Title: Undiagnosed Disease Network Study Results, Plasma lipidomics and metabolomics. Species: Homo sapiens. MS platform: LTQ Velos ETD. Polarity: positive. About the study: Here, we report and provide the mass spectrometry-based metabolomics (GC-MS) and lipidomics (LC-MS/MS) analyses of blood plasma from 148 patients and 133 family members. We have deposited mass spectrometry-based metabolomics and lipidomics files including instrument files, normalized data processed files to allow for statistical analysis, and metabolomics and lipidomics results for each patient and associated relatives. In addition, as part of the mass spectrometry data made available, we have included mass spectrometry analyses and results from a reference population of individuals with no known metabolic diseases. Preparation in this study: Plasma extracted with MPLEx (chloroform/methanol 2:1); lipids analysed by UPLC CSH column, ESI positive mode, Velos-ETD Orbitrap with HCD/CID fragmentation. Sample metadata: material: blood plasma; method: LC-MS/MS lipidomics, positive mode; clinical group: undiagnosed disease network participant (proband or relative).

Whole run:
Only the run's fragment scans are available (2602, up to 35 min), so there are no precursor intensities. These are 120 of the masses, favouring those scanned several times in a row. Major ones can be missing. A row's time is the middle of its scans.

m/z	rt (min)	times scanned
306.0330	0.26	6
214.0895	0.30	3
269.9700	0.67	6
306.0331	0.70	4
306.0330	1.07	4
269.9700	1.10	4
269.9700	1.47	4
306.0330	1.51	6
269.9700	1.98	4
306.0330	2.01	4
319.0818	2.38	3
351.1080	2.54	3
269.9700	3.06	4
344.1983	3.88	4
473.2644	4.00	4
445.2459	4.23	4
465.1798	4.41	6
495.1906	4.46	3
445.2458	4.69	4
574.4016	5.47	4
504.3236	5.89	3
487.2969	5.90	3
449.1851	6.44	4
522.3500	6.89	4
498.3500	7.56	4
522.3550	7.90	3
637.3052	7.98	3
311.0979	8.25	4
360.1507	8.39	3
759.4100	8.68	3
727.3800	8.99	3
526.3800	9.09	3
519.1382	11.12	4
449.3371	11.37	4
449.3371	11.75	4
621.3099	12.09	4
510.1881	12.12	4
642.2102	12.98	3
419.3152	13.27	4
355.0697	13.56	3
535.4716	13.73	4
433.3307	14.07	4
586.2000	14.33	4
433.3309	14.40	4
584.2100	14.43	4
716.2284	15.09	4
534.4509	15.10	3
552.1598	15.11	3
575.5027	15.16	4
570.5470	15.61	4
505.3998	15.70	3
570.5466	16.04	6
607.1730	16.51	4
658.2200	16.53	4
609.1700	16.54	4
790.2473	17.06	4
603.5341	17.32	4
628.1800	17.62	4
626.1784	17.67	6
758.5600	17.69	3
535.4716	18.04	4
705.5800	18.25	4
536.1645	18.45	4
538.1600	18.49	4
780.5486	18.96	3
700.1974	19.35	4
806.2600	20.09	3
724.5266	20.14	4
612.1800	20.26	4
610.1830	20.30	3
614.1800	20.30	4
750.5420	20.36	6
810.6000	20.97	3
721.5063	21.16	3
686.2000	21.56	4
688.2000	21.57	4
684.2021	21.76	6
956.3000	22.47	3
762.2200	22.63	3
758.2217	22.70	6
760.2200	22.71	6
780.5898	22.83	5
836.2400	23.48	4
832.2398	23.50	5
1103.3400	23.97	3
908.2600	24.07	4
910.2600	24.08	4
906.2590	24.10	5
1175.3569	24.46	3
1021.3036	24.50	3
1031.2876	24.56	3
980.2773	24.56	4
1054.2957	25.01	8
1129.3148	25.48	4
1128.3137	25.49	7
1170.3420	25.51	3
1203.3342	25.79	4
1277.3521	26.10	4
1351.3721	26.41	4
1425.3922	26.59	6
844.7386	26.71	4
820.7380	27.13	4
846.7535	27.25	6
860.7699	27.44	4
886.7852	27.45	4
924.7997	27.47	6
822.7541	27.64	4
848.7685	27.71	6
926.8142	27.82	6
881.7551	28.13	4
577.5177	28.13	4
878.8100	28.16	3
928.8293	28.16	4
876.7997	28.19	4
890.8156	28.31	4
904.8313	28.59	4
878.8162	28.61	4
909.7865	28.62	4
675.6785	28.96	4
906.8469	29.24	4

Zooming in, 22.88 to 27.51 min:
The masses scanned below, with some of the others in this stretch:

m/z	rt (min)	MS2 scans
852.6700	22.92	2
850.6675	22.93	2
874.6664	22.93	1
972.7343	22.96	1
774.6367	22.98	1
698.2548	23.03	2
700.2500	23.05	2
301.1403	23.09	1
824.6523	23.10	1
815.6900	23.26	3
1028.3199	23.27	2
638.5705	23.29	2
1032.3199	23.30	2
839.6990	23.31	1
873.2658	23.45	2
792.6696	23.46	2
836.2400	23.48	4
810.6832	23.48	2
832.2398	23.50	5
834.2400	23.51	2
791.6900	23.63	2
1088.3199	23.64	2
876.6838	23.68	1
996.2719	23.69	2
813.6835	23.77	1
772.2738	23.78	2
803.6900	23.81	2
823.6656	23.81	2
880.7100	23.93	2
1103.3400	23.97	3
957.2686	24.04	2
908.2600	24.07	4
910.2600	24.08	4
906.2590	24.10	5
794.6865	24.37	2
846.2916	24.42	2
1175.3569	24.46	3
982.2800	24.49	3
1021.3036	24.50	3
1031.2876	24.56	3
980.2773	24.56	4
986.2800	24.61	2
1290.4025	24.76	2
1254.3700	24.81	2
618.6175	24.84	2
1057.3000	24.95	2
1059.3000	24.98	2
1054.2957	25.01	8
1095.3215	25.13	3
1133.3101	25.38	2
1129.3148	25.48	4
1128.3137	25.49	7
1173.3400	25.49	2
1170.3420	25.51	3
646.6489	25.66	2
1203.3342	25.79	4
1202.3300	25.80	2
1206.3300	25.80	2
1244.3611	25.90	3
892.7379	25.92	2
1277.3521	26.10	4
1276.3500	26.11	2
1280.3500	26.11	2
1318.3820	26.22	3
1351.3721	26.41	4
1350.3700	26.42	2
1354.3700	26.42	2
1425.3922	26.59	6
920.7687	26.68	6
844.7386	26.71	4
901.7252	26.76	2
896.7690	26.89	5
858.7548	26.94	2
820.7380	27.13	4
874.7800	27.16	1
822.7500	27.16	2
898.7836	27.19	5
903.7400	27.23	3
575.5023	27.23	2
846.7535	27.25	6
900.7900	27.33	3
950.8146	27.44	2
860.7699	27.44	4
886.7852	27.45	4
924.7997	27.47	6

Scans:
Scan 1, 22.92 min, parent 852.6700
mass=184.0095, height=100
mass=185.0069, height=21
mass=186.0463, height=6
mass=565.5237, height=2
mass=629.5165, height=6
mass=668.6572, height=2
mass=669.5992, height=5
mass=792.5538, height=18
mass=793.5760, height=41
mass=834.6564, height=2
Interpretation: Tentative composition C50H93NO7P+. What was isolated is the M+2 isotope of that ion.

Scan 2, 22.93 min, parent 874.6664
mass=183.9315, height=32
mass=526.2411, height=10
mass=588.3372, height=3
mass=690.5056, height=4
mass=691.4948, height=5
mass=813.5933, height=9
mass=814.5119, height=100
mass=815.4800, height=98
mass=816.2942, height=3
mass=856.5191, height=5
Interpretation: Tentative composition C52H93NO7P+. This scan alone may not settle the call. Some main peaks are unassigned, so the spectrum may be mixed.

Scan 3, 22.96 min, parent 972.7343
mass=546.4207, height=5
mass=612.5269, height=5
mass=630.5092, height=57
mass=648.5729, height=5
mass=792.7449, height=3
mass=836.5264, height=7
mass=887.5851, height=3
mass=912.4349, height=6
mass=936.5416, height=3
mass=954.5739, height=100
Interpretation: Tentative composition C54H102NO13+. This scan alone may not settle the call. Some main peaks are unassigned, so the spectrum may be mixed.

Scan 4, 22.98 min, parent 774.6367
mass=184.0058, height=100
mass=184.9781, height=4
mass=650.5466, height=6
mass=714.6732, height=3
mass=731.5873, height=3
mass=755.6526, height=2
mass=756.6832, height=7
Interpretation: Tentative composition C44H89NO7P+. This scan alone may not settle the call.

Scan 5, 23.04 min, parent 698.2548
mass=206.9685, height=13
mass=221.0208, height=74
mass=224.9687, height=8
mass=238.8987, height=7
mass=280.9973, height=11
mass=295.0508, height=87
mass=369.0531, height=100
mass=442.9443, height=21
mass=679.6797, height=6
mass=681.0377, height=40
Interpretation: Reads as siloxane background ion. This scan alone may not settle the call.

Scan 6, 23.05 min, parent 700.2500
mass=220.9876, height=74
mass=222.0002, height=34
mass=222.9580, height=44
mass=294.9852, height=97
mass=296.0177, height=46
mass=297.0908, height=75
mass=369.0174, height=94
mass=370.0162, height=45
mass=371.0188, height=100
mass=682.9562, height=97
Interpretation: Reads as siloxane background ion. This scan alone may not settle the call.

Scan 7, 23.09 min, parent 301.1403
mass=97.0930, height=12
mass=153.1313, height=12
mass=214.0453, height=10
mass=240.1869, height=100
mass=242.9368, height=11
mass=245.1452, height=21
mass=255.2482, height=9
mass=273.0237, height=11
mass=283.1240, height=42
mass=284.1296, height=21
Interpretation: The ion is C16H22NaO4+. This ion alone may not settle the call. Some main peaks are unassigned, so the spectrum may be mixed.

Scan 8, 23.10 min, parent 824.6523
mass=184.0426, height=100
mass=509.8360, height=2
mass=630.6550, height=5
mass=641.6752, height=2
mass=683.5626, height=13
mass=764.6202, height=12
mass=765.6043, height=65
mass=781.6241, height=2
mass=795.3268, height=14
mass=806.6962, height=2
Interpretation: Tentative composition C48H91NO7P+. This scan alone may not settle the call.

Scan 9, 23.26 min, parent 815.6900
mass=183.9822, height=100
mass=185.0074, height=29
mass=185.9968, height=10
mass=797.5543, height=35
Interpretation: Tentative composition C47H94N2O6P+. What was isolated is the M+2 isotope of that ion.

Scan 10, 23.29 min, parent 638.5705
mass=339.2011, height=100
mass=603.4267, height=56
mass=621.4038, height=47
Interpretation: Tentative composition C39H76NO5+. This scan alone may not settle the call. Some main peaks are unassigned, so the spectrum may be mixed.

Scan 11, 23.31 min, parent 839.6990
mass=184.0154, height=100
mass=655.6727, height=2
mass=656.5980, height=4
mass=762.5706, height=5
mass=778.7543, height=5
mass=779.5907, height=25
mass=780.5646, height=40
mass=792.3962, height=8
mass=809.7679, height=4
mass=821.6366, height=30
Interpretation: Probably SM 44:3;O2, C49H95N2O6P, as [M+H]+. This scan alone may not settle the call.
Assigned peaks:
184.0154 C7H7NO3P+

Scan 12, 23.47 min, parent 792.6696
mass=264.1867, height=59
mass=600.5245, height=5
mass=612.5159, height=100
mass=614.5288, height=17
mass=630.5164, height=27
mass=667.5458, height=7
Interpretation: The ion is C48H90NO7+. This scan alone may not settle the call.

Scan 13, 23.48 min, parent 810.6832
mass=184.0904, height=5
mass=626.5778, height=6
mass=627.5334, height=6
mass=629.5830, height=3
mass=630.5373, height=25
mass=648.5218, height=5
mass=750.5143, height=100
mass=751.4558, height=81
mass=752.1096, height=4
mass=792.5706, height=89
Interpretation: Tentative composition C48H92NO8+. This scan alone may not settle the call. Some main peaks are unassigned, so the spectrum may be mixed.

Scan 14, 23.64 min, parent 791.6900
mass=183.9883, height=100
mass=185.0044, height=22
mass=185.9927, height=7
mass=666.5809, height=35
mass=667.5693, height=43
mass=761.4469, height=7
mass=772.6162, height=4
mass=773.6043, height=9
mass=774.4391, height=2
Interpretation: Tentative composition C45H94N2O6P+. What was isolated is the M+2 isotope of that ion.

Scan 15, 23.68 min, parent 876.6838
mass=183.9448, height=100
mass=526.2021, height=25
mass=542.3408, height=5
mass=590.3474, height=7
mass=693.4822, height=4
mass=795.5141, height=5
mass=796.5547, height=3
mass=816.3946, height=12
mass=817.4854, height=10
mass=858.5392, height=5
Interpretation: Tentative composition C52H95NO7P+. This scan alone may not settle the call. Some main peaks are unassigned, so the spectrum may be mixed.

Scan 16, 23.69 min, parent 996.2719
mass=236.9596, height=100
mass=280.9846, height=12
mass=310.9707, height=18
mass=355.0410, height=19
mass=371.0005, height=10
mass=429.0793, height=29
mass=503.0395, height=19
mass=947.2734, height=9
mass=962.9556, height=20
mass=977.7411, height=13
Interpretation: Reads as siloxane background ion. This scan alone may not settle the call.

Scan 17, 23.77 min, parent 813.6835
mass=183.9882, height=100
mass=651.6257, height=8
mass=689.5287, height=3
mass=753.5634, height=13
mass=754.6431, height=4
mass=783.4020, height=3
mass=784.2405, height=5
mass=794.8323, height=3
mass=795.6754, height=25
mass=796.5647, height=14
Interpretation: Tentative composition C47H94N2O6P+. This scan alone may not settle the call.

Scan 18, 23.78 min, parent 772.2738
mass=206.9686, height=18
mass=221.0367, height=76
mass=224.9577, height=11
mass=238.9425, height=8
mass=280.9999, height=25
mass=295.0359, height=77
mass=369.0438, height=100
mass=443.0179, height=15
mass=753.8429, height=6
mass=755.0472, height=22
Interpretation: Reads as siloxane background ion. This scan alone may not settle the call.

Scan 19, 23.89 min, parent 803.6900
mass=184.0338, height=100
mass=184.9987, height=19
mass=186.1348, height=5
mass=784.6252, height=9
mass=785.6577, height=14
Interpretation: Tentative composition C46H94N2O6P+. What was isolated is the M+2 isotope of that ion.

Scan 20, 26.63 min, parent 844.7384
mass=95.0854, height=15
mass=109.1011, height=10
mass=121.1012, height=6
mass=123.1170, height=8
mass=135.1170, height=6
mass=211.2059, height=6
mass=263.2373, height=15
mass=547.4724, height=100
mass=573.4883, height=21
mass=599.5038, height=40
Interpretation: Lipid: TG 50:4 (C53H94O6, [M+NH4]+).
Assigned peaks:
599.5038 C39H67O4+
573.4883 C37H65O4+
547.4724 C35H63O4+
263.2373 C18H31O+
211.2059 C14H27O+
135.1170 C10H15+
123.1170 C9H15+
121.1012 C9H13+
109.1011 C8H13+
95.0854 C7H11+

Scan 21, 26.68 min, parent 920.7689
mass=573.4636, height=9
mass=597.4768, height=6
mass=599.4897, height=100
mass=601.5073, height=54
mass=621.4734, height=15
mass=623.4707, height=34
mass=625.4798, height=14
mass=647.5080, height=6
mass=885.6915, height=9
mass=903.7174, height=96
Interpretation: The ion is C59H102NO6+.
Assigned peaks:
621.4734 C40H63NO4+•
601.5073 C38H67NO4+•
599.4897 C38H65NO4+•

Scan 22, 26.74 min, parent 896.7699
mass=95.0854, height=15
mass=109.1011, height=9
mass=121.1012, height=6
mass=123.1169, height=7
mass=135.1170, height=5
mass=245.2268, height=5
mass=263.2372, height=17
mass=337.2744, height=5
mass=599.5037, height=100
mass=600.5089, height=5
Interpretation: Lipid: TG 54:6 (C57H98O6, [M+NH4]+).
Assigned peaks:
599.5037 C39H67O4+
337.2744 C21H37O3+
263.2372 C18H31O+
245.2268 C18H29+
135.1170 C10H15+
123.1169 C9H15+
121.1012 C9H13+
109.1011 C8H13+
95.0854 C7H11+

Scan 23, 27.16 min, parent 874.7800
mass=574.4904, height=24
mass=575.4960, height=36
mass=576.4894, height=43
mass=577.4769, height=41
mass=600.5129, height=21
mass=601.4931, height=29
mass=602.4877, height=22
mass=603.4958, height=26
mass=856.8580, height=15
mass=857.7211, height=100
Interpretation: Tentative composition C55H102NO6+. What was isolated is the M+2 isotope of that ion.

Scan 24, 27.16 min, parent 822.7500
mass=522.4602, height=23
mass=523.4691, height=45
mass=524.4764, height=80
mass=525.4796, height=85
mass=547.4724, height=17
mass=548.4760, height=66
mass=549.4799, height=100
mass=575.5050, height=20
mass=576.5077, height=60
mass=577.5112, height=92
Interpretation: Tentative composition C51H100NO6+. This scan alone may not settle the call.

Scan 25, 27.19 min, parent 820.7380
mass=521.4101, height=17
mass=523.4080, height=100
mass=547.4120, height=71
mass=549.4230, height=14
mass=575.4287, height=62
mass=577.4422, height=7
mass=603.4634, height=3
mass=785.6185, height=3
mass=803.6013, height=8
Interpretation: The ion is C51H98NO6+. This scan alone may not settle the call. Some main peaks are unassigned, so the spectrum may be mixed.

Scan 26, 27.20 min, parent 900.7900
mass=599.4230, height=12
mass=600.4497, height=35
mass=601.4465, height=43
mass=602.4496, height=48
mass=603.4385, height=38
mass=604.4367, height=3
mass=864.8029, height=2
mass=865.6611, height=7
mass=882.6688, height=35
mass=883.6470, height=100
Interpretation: Tentative composition C57H104NO6+. What was isolated is the M+2 isotope of that ion.

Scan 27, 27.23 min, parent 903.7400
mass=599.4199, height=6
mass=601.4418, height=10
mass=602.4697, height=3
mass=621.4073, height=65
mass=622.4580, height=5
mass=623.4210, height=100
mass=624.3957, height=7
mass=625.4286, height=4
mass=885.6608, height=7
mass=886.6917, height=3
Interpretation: The ion is C57H100NaO6+. This scan alone may not settle the call.

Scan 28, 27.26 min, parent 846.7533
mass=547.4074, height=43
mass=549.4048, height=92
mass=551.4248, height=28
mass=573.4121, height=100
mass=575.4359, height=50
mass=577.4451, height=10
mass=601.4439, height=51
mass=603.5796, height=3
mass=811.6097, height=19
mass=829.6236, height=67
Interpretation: The ion is C53H100NO6+. This scan alone may not settle the call. Some main peaks are unassigned, so the spectrum may be mixed.

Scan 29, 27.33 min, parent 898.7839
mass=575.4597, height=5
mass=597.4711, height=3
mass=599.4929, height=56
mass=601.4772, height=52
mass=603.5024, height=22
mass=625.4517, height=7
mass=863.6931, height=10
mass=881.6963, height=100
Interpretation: Tentative composition C57H104NO6+.

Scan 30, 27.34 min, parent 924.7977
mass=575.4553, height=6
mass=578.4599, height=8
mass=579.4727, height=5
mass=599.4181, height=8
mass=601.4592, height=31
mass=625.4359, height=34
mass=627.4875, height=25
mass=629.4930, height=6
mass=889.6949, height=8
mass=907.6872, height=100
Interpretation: The ion is C59H106NO6+. This scan alone may not settle the call. Some main peaks are unassigned, so the spectrum may be mixed.

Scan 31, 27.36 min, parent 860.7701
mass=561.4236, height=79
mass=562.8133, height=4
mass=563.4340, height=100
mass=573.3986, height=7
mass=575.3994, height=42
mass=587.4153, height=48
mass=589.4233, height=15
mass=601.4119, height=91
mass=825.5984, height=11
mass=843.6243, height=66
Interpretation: Tentative composition C54H102NO6+. This scan alone may not settle the call. Some main peaks are unassigned, so the spectrum may be mixed.

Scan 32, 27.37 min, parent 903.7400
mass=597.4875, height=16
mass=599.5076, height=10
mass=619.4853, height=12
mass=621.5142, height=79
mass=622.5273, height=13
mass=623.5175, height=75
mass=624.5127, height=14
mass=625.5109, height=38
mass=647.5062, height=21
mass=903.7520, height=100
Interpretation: The ion is C57H100NaO6+. This scan alone may not settle the call.

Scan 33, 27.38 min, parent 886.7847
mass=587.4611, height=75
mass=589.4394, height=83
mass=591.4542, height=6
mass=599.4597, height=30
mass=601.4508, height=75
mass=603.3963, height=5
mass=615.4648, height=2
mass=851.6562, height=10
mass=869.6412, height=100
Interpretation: Tentative composition C56H104NO6+. Some main peaks are unassigned, so the spectrum may be mixed.

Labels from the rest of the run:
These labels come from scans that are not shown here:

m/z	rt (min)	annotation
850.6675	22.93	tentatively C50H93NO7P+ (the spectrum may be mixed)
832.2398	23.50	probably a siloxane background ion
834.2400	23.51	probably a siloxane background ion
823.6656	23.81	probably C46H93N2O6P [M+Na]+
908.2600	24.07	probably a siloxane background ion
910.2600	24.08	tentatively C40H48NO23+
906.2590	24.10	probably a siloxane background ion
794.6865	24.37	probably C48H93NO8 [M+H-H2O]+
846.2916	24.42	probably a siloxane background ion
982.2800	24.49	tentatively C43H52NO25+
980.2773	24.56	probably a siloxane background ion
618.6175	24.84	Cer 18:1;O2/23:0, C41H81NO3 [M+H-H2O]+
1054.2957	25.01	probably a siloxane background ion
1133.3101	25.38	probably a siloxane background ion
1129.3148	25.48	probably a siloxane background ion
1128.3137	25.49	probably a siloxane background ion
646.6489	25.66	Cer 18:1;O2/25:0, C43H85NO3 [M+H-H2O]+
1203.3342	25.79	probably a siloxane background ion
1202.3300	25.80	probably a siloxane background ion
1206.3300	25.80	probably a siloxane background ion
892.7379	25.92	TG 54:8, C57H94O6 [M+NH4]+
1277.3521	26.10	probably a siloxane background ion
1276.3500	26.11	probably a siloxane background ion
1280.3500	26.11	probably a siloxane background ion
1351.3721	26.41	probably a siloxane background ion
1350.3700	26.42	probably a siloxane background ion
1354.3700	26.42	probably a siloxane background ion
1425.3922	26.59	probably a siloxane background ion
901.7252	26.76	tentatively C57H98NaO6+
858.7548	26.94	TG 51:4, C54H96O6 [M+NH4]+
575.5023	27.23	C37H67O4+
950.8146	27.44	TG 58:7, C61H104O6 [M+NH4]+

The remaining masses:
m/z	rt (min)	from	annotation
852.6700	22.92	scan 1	perhaps an isotope peak of C50H93NO7P+
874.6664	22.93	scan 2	tentatively C52H93NO7P+ (the spectrum may be mixed)
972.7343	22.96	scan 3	tentatively C54H102NO13+ (the spectrum may be mixed)
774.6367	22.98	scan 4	tentatively C44H89NO7P+
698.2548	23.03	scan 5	probably a siloxane background ion
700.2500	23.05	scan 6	probably a siloxane background ion
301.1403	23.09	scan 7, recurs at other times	probably C16H22NaO4+ (the spectrum may be mixed) (perhaps background, or a peak's tail)
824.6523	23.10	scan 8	tentatively C48H91NO7P+
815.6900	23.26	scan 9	perhaps an isotope peak of C47H94N2O6P+
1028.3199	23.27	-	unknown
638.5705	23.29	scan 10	tentatively C39H76NO5+ (the spectrum may be mixed)
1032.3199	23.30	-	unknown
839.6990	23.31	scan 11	likely SM 44:3;O2, C49H95N2O6P [M+H]+
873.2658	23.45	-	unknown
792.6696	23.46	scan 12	probably C48H90NO7+
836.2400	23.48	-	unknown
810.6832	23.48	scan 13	tentatively C48H92NO8+ (the spectrum may be mixed)
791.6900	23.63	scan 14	perhaps an isotope peak of C45H94N2O6P+
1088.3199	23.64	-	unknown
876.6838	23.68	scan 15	tentatively C52H95NO7P+ (the spectrum may be mixed)
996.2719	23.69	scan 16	probably a siloxane background ion
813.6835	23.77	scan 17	tentatively C47H94N2O6P+
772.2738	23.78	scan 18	probably a siloxane background ion
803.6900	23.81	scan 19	perhaps an isotope peak of C46H94N2O6P+
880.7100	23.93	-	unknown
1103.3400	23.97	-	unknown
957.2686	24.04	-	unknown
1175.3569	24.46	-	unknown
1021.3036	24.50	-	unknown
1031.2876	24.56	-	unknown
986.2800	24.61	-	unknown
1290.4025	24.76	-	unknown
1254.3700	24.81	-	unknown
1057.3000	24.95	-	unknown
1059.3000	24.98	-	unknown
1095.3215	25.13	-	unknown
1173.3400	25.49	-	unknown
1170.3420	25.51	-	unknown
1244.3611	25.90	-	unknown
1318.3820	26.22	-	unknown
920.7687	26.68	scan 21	C59H102NO6+
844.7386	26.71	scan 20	TG 50:4, C53H94O6 [M+NH4]+
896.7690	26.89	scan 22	TG 54:6, C57H98O6 [M+NH4]+
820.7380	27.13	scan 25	probably C51H98NO6+ (the spectrum may be mixed)
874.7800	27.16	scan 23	perhaps an isotope peak of C55H102NO6+
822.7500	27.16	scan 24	tentatively C51H100NO6+
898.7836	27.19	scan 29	tentatively C57H104NO6+
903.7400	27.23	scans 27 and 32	probably C57H100NaO6+
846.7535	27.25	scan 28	probably C53H100NO6+ (the spectrum may be mixed)
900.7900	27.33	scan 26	perhaps an isotope peak of C57H104NO6+
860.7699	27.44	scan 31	tentatively C54H102NO6+ (the spectrum may be mixed)
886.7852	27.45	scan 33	tentatively C56H104NO6+ (the spectrum may be mixed)
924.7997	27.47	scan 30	probably C59H106NO6+ (the spectrum may be mixed)